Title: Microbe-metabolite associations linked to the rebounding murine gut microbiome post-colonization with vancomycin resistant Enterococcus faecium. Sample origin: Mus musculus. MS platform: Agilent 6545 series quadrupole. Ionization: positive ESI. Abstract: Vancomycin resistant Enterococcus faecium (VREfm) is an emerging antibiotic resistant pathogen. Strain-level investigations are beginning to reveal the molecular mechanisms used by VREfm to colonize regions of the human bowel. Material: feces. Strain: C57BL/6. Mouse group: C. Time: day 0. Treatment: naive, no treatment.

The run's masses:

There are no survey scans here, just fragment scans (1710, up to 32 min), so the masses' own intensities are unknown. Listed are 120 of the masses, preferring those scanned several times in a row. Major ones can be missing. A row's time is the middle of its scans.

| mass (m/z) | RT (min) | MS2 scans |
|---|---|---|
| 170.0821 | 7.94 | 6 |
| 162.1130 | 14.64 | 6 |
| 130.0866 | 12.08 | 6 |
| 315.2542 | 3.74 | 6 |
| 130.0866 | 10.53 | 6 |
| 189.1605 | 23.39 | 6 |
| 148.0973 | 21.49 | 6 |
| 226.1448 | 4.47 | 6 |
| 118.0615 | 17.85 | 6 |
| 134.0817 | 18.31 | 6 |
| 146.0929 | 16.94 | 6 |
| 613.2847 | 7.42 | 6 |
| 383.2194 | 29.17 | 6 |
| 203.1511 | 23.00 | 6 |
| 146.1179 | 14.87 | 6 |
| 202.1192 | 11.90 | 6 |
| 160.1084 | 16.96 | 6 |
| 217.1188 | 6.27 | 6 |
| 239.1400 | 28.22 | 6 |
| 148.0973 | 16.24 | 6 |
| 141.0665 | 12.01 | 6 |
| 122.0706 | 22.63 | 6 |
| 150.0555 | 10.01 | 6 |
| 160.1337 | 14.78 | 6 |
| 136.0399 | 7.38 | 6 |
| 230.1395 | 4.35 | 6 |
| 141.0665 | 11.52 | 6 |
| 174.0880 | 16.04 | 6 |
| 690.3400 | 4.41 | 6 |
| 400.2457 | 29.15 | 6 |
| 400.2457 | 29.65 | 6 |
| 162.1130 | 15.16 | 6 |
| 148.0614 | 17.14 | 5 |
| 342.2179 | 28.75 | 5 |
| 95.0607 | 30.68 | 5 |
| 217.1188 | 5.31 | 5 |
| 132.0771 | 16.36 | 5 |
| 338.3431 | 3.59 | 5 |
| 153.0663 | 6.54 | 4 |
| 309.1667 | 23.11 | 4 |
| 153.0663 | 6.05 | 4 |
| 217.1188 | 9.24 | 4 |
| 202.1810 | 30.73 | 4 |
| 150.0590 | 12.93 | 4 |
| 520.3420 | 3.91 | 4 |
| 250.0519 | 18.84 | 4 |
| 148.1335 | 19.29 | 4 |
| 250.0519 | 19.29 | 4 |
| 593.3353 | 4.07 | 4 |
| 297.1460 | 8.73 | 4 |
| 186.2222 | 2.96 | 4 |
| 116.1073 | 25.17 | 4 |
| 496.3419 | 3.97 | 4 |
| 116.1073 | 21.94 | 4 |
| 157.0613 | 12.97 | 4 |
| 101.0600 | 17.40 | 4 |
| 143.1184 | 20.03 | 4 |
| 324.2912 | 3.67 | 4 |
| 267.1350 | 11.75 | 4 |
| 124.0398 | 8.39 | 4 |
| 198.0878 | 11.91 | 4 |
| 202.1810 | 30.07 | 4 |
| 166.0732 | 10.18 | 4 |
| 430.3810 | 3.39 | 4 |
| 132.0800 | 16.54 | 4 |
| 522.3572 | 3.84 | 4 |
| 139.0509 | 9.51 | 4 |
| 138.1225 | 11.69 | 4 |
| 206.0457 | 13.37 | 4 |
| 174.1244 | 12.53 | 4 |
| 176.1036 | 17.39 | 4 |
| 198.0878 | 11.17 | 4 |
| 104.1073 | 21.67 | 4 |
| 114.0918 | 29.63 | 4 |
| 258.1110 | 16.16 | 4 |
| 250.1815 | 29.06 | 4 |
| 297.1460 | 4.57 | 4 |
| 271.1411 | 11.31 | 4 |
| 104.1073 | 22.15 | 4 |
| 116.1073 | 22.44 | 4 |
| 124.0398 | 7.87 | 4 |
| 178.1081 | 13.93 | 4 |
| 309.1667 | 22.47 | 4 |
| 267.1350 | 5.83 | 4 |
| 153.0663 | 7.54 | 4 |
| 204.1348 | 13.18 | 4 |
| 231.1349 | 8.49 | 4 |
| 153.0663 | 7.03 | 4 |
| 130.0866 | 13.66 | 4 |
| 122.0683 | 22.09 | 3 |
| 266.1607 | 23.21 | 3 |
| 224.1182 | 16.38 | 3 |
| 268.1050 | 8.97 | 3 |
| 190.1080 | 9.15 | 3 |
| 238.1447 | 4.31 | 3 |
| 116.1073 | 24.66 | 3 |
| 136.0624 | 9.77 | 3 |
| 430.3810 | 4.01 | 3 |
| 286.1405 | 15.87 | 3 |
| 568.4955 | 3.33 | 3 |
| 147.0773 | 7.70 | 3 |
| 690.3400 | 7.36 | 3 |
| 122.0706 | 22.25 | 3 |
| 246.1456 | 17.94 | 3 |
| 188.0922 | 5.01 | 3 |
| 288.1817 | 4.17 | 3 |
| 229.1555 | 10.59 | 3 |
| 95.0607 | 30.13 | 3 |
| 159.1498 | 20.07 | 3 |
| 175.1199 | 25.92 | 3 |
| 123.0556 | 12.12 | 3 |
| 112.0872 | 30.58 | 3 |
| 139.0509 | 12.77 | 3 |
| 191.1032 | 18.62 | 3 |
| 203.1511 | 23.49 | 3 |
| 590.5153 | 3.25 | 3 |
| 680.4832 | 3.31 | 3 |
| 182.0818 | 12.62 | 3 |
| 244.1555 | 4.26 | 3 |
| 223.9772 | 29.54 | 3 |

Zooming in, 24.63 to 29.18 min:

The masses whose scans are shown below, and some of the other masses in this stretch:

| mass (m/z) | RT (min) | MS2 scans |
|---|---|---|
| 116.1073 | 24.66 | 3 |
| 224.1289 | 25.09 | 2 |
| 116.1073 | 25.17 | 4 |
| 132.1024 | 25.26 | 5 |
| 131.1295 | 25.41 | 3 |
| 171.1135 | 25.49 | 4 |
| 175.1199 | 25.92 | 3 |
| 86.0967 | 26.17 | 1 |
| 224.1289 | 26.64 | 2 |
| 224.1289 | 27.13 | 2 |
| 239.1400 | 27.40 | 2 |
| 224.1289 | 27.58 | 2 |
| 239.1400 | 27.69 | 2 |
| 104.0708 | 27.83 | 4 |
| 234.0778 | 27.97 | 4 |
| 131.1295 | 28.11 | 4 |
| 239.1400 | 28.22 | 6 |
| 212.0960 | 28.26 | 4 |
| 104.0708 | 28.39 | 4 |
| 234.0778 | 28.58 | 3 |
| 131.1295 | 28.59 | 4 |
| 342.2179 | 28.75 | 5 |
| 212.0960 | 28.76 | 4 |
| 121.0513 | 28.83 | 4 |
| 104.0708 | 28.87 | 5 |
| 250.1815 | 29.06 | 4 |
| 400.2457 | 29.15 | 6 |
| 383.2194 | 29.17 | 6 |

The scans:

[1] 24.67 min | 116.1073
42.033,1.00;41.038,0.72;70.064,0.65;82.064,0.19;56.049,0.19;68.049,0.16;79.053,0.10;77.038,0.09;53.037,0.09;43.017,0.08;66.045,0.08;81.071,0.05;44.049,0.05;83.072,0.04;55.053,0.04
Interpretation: Composition C6H14NO+; not identified further. Confidence 1.00.
Annotated peaks: 41.038 = C3H5+ (C3H9NO lost) | 42.033 = C2H4N+ (C4H10O lost) | 44.049 = C2H6N+ (C4H8O lost) | 56.049 = C3H6N+ (C3H8O lost) | 68.049 = C4H6N+ | 70.064 = C4H8N+ (C2H6O lost) | 82.064 = C5H8N+

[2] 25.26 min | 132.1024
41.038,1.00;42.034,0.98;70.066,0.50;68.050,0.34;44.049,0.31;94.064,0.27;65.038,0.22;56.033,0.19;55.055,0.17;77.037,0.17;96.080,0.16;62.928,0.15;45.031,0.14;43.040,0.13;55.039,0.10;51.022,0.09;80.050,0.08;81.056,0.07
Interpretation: Likely formula C6H13NO2 ([M+H]+, ion C6H14NO2+). Confidence 0.95.
Annotated peaks: 41.038 = C3H5+ (C3H9NO2 lost) | 42.034 = C2H4N+ (C4H10O2 lost) | 44.049 = C2H6N+ (C4H8O2 lost) | 55.055 = C4H7+ (C2H7NO2 lost) | 65.038 = C5H5+ | 68.050 = C4H6N+ | 70.066 = C4H8N+ (C2H6O2 lost) | 80.050 = C5H6N+ | 96.080 = C6H10N+ (2 H2O lost)

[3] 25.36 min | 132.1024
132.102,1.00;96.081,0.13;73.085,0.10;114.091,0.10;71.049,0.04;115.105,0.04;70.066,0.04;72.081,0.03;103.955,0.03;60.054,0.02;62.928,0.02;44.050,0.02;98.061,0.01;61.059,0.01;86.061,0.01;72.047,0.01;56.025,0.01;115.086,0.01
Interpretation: Likely formula C6H13NO2 ([M+H]+, ion C6H14NO2+). Confidence 0.90.
Annotated peaks: 44.050 = C2H6N+ (C4H8O2 lost) | 70.066 = C4H8N+ (C2H6O2 lost) | 71.049 = C4H7O+ (C2H7NO lost) | 72.081 = C4H10N+ (C2H4O2 lost) | 86.061 = C4H8NO+ (C2H6O lost) | 96.081 = C6H10N+ (2 H2O lost) | 98.061 = C5H8NO+ | 114.091 = C6H12NO+ (H2O lost) | 132.102 = precursor
Candidates for C6H13NO2 [M+H]+, with the chance of each: 2-methylpiperidine-3,4-diol, CC1NCCC(O)C1O (0.09) | 1-methylpiperidine-3,4-diol, CN1CCC(O)C(O)C1 (0.05) | 1,3-dimethylpyrrolidine-3,4-diol, CN1CC(O)C(C)(O)C1 (0.03) | none of these (0.83)

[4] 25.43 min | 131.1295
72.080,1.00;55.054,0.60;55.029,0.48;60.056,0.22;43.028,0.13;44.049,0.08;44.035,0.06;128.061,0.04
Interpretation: Putatively Agmatine (C5H14N4, [M+H]+): N=C(N)NCCCCN. Class: Organic nitrogen compounds / Organonitrogen compounds.
Annotated peaks: 44.049 = C2H6N+ (C3H9N3 lost) | 55.029 = C2H3N2+ | 72.080 = C4H10N+ (piece *CCCCN)

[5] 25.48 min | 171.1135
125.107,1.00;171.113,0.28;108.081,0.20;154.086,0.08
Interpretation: Composition C8H15N2O2+; not identified further. Confidence 1.00. Likely class: Carboxylic acids and derivatives.
Annotated peaks: 108.081 = C7H10N+ (CH5NO2 lost) | 125.107 = C7H13N2+ (CH2O2 lost) | 154.086 = C8H12NO2+ (NH3 lost) | 171.113 = precursor

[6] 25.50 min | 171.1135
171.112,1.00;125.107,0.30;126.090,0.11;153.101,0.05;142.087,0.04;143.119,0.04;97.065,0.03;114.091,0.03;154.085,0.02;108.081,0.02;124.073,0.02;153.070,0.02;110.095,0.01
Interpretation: Composition C8H15N2O2+; not identified further. Confidence 1.00.
Annotated peaks: 97.065 = C6H9O+ (C2H6N2O lost) | 108.081 = C7H10N+ (CH5NO2 lost) | 114.091 = C6H12NO+ (C2H3NO lost) | 125.107 = C7H13N2+ (CH2O2 lost) | 126.090 = C7H12NO+ (CH3NO lost) | 142.087 = C7H12NO2+ (CH3N lost) | 153.101 = C8H13N2O+ (H2O lost) | 154.085 = C8H12NO2+ (NH3 lost) | 171.112 = precursor

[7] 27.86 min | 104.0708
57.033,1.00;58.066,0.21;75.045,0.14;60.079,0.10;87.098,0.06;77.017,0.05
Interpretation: Tentatively 3-aminoisobutanoic acid, CC(CN)C(=O)O or a related isomer (C4H9NO2, [M+H]+). Confidence 0.62. Likely class: Carboxylic acids and derivatives.
Annotated peaks: 57.033 = C3H5O+ (CH5NO lost) | 58.066 = C3H8N+ (CH2O2 lost) | 75.045 = C3H7O2+ (CH3N lost)
Candidates for C4H9NO2 [M+H]+, with the chance of each: 3-aminoisobutanoic acid, CC(CN)C(=O)O (0.36) | none of these (0.64)

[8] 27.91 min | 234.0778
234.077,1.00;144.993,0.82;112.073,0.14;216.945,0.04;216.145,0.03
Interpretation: Likely formula C7H17NO4S ([M+Na]+, ion C7H17NNaO4S+). Confidence 0.86. Likely class: Organic sulfonic acids and derivatives.
Annotated peaks: 112.073 = C4H11NNaO+ | 144.993 = C3H6NaO3S+ (C4H11NO lost) | 234.077 = precursor
Candidates for C7H17NO4S [M+Na]+, with the chance of each: C[N+](C)(CCO)CCCS(=O)(=O)[O-] (0.32) | none of these (0.68)

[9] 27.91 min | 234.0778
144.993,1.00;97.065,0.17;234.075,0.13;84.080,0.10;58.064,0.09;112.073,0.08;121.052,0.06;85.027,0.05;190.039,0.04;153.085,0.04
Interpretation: Likely formula C7H17NO4S ([M+Na]+, ion C7H17NNaO4S+). Confidence 0.91. Likely class: Organic sulfonic acids and derivatives. A better scan would help confirm this.
Annotated peaks: 58.064 = C3H8N+ | 84.080 = C5H10N+ | 85.027 = C2H6NaO2+ | 97.065 = C6H9O+ | 112.073 = C4H11NNaO+ | 144.993 = C3H6NaO3S+ (C4H11NO lost) | 234.075 = precursor
Candidates for C7H17NO4S [M+Na]+, with the chance of each: C[N+](C)(CCO)CCCS(=O)(=O)[O-] (0.40) | none of these (0.60)

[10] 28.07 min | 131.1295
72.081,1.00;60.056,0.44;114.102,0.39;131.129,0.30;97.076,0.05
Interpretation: [M+H]+ of C5H14N4; probably Agmatine, N=C(N)NCCCCN or a near isomer. Confidence 0.87. Likely class: Organonitrogen compounds.
Annotated peaks: 72.081 = C4H10N+ (CH5N3 lost) | 114.102 = C5H12N3+ (NH3 lost) | 131.129 = precursor
Candidates for C5H14N4 [M+H]+, with the chance of each: Agmatine, N=C(N)NCCCCN (0.47) | none of these (0.53)

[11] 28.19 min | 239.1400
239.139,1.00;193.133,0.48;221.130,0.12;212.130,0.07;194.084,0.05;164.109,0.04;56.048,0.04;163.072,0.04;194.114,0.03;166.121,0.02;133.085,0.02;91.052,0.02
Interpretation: Likely formula C12H18N2O3 ([M+H]+, ion C12H19N2O3+). A better scan would help confirm this. Confidence 0.75.
Annotated peaks: 166.121 = C10H16NO+ (C2H3NO2 lost) | 193.133 = C11H17N2O+ (CH2O2 lost) | 239.139 = precursor

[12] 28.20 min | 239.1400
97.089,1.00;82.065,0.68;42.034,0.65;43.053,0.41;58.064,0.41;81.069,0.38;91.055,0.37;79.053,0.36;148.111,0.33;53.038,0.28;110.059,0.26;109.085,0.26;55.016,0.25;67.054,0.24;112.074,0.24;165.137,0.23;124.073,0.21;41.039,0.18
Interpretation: Ion formula probably C12H19N2O3+. Confidence 0.77.
Annotated peaks: 41.039 = C3H5+ | 42.034 = C2H4N+ | 43.053 = C3H7+ | 53.038 = C4H5+ | 58.064 = C3H8N+ | 67.054 = C5H7+ | 79.053 = C6H7+ | 81.069 = C6H9+ | 82.065 = C5H8N+ | 91.055 = C7H7+ | 165.137 = C10H17N2+ (C2H2O3 lost)

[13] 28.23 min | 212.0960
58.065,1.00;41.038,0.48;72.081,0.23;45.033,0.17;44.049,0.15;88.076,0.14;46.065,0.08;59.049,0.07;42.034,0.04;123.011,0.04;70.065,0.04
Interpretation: [M]+ of C7H18NO4S, probably C[N+](C)(CCO)CCCS(=O)(=O)[O-]. Confidence 0.81. Likely class: Organic sulfonic acids and derivatives.
Annotated peaks: 41.038 = C3H5+ | 42.034 = C2H4N+ | 44.049 = C2H6N+ | 45.033 = C2H5O+ | 46.065 = C2H8N+ | 58.065 = C3H8N+ dimethyliminium | 59.049 = C3H7O+ | 70.065 = C4H8N+ | 72.081 = C4H10N+ | 88.076 = C4H10NO+ | 123.011 = C3H7O3S+ (C4H11NO lost)
Candidates for C7H17NO4S [M]+, with the chance of each: C[N+](C)(CCO)CCCS(=O)(=O)[O-] (0.81) | none of these (0.19)

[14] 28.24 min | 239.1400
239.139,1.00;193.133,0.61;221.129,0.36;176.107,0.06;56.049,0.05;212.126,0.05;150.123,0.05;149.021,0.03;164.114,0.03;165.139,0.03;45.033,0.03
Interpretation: Composition C12H19N2O3+; not identified further. A better scan would help confirm this. Confidence 0.96.
Annotated peaks: 45.033 = C2H5O+ | 56.049 = C3H6N+ | 165.139 = C10H17N2+ (C2H2O3 lost) | 176.107 = C11H14NO+ (CH5NO2 lost) | 193.133 = C11H17N2O+ (CH2O2 lost) | 239.139 = precursor
Candidates for C12H18N2O3 [M+H]+, with the chance of each: O=C(O)C1C2CNCC(C2)C2CCCC(=O)N21 (0.04) | 2-amino-6-(2-formyl-5-methylpyrrol-1-yl)hexanoic acid, Cc1ccc(C=O)n1CCCCC(N)C(=O)O (in silico) (0.04) | O=C(O)C1CC2(CN1)CC1(CCCC1)NC2=O (0.03) | none of these (0.89)

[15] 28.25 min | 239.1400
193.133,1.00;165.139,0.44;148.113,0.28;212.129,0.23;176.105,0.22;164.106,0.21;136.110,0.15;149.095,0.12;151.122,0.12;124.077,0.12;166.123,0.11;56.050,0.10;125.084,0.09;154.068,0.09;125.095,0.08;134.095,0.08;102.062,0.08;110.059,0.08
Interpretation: Composition C12H19N2O3+; not identified further. A better scan would help confirm this. Confidence 0.96.
Annotated peaks: 56.050 = C3H6N+ | 110.059 = C6H8NO+ | 125.095 = C8H13O+ | 149.095 = C10H13O+ (C2H6N2O2 lost) | 151.122 = C9H15N2+ (C3H4O3 lost) | 165.139 = C10H17N2+ (C2H2O3 lost) | 166.123 = C10H16NO+ (C2H3NO2 lost) | 193.133 = C11H17N2O+ (CH2O2 lost)
Candidates for C12H18N2O3 [M+H]+, with the chance of each: O=C(O)C1C2CNCC(C2)C2CCCC(=O)N21 (0.04) | 2-amino-6-(2-formyl-5-methylpyrrol-1-yl)hexanoic acid, Cc1ccc(C=O)n1CCCCC(N)C(=O)O (in silico) (0.04) | O=C(O)C1CC2(CN1)CC1(CCCC1)NC2=O (0.03) | none of these (0.89)

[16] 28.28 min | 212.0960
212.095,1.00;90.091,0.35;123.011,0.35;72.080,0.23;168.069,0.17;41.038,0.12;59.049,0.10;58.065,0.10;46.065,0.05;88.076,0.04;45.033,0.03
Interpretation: Composition C7H18NO4S+; not identified further. Confidence 1.00. Likely class: Organic sulfonic acids and derivatives.
Annotated peaks: 41.038 = C3H5+ | 45.033 = C2H5O+ | 46.065 = C2H8N+ | 58.065 = C3H8N+ | 59.049 = C3H7O+ | 72.080 = C4H10N+ | 88.076 = C4H10NO+ | 90.091 = C4H12NO+ | 123.011 = C3H7O3S+ (C4H11NO lost) | 168.069 = C5H14NO3S+ (C2H4O lost) | 212.095 = precursor

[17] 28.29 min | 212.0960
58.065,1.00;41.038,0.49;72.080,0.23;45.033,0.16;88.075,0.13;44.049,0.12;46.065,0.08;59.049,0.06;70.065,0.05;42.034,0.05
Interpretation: [M]+ of C7H18NO4S, probably C[N+](C)(CCO)CCCS(=O)(=O)[O-]. Confidence 0.81. Likely class: Organic sulfonic acids and derivatives.
Annotated peaks: 41.038 = C3H5+ | 42.034 = C2H4N+ | 44.049 = C2H6N+ | 45.033 = C2H5O+ | 46.065 = C2H8N+ | 58.065 = C3H8N+ dimethyliminium | 59.049 = C3H7O+ | 70.065 = C4H8N+ | 72.080 = C4H10N+ | 88.075 = C4H10NO+
Candidates for C7H17NO4S [M]+, with the chance of each: C[N+](C)(CCO)CCCS(=O)(=O)[O-] (0.81) | none of these (0.19)

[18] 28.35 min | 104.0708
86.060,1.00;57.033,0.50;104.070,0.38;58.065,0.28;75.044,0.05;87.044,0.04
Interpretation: Tentatively 3-aminoisobutanoic acid, CC(CN)C(=O)O or a related isomer (C4H9NO2, [M+H]+). Confidence 0.70.
Annotated peaks: 57.033 = C3H5O+ (CH5NO lost) | 58.065 = C3H8N+ (CH2O2 lost) | 75.044 = C3H7O2+ (CH3N lost) | 86.060 = C4H8NO+ (H2O lost) | 87.044 = C4H7O2+ (NH3 lost) | 104.070 = precursor
Candidates for C4H9NO2 [M+H]+, with the chance of each: 3-aminoisobutanoic acid, CC(CN)C(=O)O (0.40) | none of these (0.60)

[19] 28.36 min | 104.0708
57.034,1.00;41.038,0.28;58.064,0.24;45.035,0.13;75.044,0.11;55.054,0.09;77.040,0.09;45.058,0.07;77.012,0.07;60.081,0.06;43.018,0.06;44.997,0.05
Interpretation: [M+H]+ of C4H9NO2; probably 3-aminoisobutanoic acid, CC(CN)C(=O)O or a near isomer. Confidence 0.78.
Annotated peaks: 41.038 = C3H5+ (CH5NO2 lost) | 43.018 = C2H3O+ (C2H7NO lost) | 44.997 = CHO2+ (C3H9N lost) | 57.034 = C3H5O+ (CH5NO lost) | 58.064 = C3H8N+ (CH2O2 lost) | 60.081 = C3H10N+ (CO2 lost) | 75.044 = C3H7O2+ (CH3N lost)
Candidates for C4H9NO2 [M+H]+, with the chance of each: 3-aminoisobutanoic acid, CC(CN)C(=O)O (0.45) | none of these (0.55)

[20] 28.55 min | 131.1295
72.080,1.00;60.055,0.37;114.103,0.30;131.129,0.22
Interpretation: [M+H]+ of C5H14N4; probably Agmatine, N=C(N)NCCCCN or a near isomer. Confidence 0.87. Likely class: Organonitrogen compounds.
Annotated peaks: 72.080 = C4H10N+ (CH5N3 lost) | 114.103 = C5H12N3+ (NH3 lost) | 131.129 = precursor
Candidates for C5H14N4 [M+H]+, with the chance of each: Agmatine, N=C(N)NCCCCN (0.47) | none of these (0.53)

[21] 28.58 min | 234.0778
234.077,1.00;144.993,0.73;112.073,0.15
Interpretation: Likely formula C7H17NO4S ([M+Na]+, ion C7H17NNaO4S+). Confidence 0.88. Likely class: Organic sulfonic acids and derivatives.
Annotated peaks: 112.073 = C4H11NNaO+ | 144.993 = C3H6NaO3S+ (C4H11NO lost) | 234.077 = precursor
Candidates for C7H17NO4S [M+Na]+, with the chance of each: C[N+](C)(CCO)CCCS(=O)(=O)[O-] (0.33) | none of these (0.67)

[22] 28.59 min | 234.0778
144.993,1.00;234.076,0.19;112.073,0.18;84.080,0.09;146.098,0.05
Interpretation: Likely formula C7H17NO4S ([M+Na]+, ion C7H17NNaO4S+). Confidence 0.85. Likely class: Organic sulfonic acids and derivatives.
Annotated peaks: 112.073 = C4H11NNaO+ | 144.993 = C3H6NaO3S+ (C4H11NO lost) | 234.076 = precursor
Candidates for C7H17NO4S [M+Na]+, with the chance of each: C[N+](C)(CCO)CCCS(=O)(=O)[O-] (0.32) | none of these (0.68)

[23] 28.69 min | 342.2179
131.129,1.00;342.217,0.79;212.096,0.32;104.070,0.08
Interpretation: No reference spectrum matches. No formula scored well. By mass alone: 131.129 C5H15N4+, 104.070 C4H10NO2+.

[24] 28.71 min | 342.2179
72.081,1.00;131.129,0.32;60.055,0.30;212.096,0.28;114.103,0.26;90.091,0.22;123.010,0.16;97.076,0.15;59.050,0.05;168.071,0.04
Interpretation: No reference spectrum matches. No formula scored well. By mass alone: 131.129 C5H15N4+, 114.103 C5H12N3+, 97.076 C5H9N2+, 90.091 C4H12NO+, 72.081 C4H10N+.

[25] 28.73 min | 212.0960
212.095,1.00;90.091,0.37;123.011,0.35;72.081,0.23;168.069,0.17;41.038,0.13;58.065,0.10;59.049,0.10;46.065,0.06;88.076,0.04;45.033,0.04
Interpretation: Composition C7H18NO4S+; not identified further. Confidence 1.00. Likely class: Organic sulfonic acids and derivatives.
Annotated peaks: 41.038 = C3H5+ | 45.033 = C2H5O+ | 46.065 = C2H8N+ | 58.065 = C3H8N+ | 59.049 = C3H7O+ | 72.081 = C4H10N+ | 88.076 = C4H10NO+ | 90.091 = C4H12NO+ | 123.011 = C3H7O3S+ (C4H11NO lost) | 168.069 = C5H14NO3S+ (C2H4O lost) | 212.095 = precursor

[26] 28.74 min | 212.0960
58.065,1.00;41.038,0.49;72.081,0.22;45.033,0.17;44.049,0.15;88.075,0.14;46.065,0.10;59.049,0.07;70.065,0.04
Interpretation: [M]+ of C7H18NO4S, probably C[N+](C)(CCO)CCCS(=O)(=O)[O-]. Confidence 0.81. Likely class: Organic sulfonic acids and derivatives.
Annotated peaks: 41.038 = C3H5+ | 44.049 = C2H6N+ | 45.033 = C2H5O+ | 46.065 = C2H8N+ | 58.065 = C3H8N+ dimethyliminium | 59.049 = C3H7O+ | 70.065 = C4H8N+ | 72.081 = C4H10N+ | 88.075 = C4H10NO+
Candidates for C7H17NO4S [M]+, with the chance of each: C[N+](C)(CCO)CCCS(=O)(=O)[O-] (0.81) | none of these (0.19)

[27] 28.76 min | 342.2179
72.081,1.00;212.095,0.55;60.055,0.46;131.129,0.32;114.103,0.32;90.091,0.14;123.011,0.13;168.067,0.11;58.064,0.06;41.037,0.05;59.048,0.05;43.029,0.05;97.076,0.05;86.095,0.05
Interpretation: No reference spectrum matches. Candidate ion formulas, none certain: C20H28N3O2+, score 0.23. By mass alone: 131.129 C5H15N4+, 114.103 C5H12N3+, 90.091 C4H12NO+, 72.081 C4H10N+.

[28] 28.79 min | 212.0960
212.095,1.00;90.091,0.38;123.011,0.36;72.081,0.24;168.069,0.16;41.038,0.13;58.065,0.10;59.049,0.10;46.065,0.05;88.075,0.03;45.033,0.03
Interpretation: Composition C7H18NO4S+; not identified further. Confidence 1.00. Likely class: Organic sulfonic acids and derivatives.
Annotated peaks: 41.038 = C3H5+ | 45.033 = C2H5O+ | 46.065 = C2H8N+ | 58.065 = C3H8N+ | 59.049 = C3H7O+ | 72.081 = C4H10N+ | 88.075 = C4H10NO+ | 90.091 = C4H12NO+ | 123.011 = C3H7O3S+ (C4H11NO lost) | 168.069 = C5H14NO3S+ (C2H4O lost) | 212.095 = precursor

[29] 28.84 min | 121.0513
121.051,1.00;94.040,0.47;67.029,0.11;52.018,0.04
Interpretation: [M+H]+ of C5H4N4, probably Purine, c1ncc2nc[nH]c2n1. Confidence 0.86.
Annotated peaks: 52.018 = C3H2N+ (C2H3N3 lost) | 67.029 = C3H3N2+ (C2H2N2 lost) | 94.040 = C4H4N3+ (HCN lost) | 121.051 = precursor
Candidates for C5H4N4 [M+H]+, with the chance of each: Purine, c1ncc2nc[nH]c2n1 (0.86) | none of these (0.14)

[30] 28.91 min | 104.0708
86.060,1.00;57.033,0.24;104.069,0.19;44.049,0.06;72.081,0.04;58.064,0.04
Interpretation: Tentatively 3-aminoisobutanoic acid, CC(CN)C(=O)O or a related isomer (C4H9NO2, [M+H]+). Confidence 0.69.
Annotated peaks: 44.049 = C2H6N+ (C2H4O2 lost) | 57.033 = C3H5O+ (CH5NO lost) | 58.064 = C3H8N+ (CH2O2 lost) | 86.060 = C4H8NO+ (H2O lost) | 104.069 = precursor
Candidates for C4H9NO2 [M+H]+, with the chance of each: 3-aminoisobutanoic acid, CC(CN)C(=O)O (0.40) | none of these (0.60)

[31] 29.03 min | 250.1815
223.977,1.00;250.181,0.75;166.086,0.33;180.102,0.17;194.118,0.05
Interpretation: Ion formula probably C15H24NO2+.

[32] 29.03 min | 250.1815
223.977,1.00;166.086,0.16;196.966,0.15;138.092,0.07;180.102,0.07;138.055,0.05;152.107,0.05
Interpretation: Ion formula probably C15H24NO2+. Some main peaks are unassigned, so the spectrum may be mixed.

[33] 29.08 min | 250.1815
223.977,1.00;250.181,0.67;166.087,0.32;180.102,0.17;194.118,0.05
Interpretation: Ion formula probably C15H24NO2+.

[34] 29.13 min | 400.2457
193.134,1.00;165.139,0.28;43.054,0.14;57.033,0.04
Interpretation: Ion formula probably C19H34N3O6+. This ion alone may not settle the call. Confidence 0.85.
Annotated peaks: 43.054 = C3H7+ | 57.033 = C3H5O+ | 165.139 = C10H17N2+ | 193.134 = C11H17N2O+

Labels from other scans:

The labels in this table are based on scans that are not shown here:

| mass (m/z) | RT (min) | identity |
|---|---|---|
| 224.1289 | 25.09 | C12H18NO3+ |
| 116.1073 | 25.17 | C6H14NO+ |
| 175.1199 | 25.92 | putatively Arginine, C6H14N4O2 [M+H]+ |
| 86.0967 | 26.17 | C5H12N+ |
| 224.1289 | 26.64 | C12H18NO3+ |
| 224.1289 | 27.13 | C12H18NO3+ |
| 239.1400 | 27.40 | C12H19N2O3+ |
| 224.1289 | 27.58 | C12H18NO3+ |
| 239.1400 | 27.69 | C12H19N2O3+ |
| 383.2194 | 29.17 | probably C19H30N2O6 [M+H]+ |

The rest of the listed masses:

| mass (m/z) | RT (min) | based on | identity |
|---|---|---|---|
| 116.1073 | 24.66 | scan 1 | C6H14NO+ |
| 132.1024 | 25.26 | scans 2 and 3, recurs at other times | probably C6H13NO2 [M+H]+ (perhaps background, or a peak's tail) |
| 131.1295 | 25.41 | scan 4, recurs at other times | putatively Agmatine, C5H14N4 [M+H]+ (perhaps background, or a peak's tail) |
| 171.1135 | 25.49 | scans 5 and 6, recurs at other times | C8H15N2O2+ (perhaps background, or a peak's tail) |
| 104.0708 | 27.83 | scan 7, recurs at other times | tentatively 3-aminoisobutanoic acid or an isomer, C4H9NO2 [M+H]+ (perhaps background, or a peak's tail) |
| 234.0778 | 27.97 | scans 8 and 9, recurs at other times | probably C7H17NO4S [M+Na]+ (perhaps background, or a peak's tail) |
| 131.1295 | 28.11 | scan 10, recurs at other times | likely Agmatine or an isomer, C5H14N4 [M+H]+ (perhaps background, or a peak's tail) |
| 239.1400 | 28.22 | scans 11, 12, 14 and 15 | probably C12H18N2O3 [M+H]+ |
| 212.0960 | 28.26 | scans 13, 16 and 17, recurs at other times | likely C[N+](C)(CCO)CCCS(=O)(=O)[O-], C7H18NO4S [M]+, usually a lab contaminant (perhaps background, or a peak's tail) |
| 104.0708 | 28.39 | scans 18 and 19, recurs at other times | likely 3-aminoisobutanoic acid or an isomer, C4H9NO2 [M+H]+ (perhaps background, or a peak's tail) |
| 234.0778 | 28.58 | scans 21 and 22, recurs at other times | probably C7H17NO4S [M+Na]+ (perhaps background, or a peak's tail) |
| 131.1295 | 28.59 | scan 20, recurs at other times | likely Agmatine or an isomer, C5H14N4 [M+H]+ (perhaps background, or a peak's tail) |
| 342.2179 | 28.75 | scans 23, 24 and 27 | not assigned |
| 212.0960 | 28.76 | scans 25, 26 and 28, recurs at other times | likely C[N+](C)(CCO)CCCS(=O)(=O)[O-], C7H18NO4S [M]+, usually a lab contaminant (perhaps background, or a peak's tail) |
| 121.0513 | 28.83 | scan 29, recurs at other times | likely Purine, C5H4N4 [M+H]+ (perhaps background, or a peak's tail) |
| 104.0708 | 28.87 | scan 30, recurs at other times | tentatively 3-aminoisobutanoic acid or an isomer, C4H9NO2 [M+H]+ (perhaps background, or a peak's tail) |
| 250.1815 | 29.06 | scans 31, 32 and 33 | tentatively C15H24NO2+ |
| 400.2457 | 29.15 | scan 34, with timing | probably [M+NH4]+ of the molecule that gives 383.2194 (C19H30N2O6) |

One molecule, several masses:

- At 29.17 min, 2 masses probably come from one molecule, C19H30N2O6: 383.2194 [M+H]+ and 400.2457 [M+NH4]+.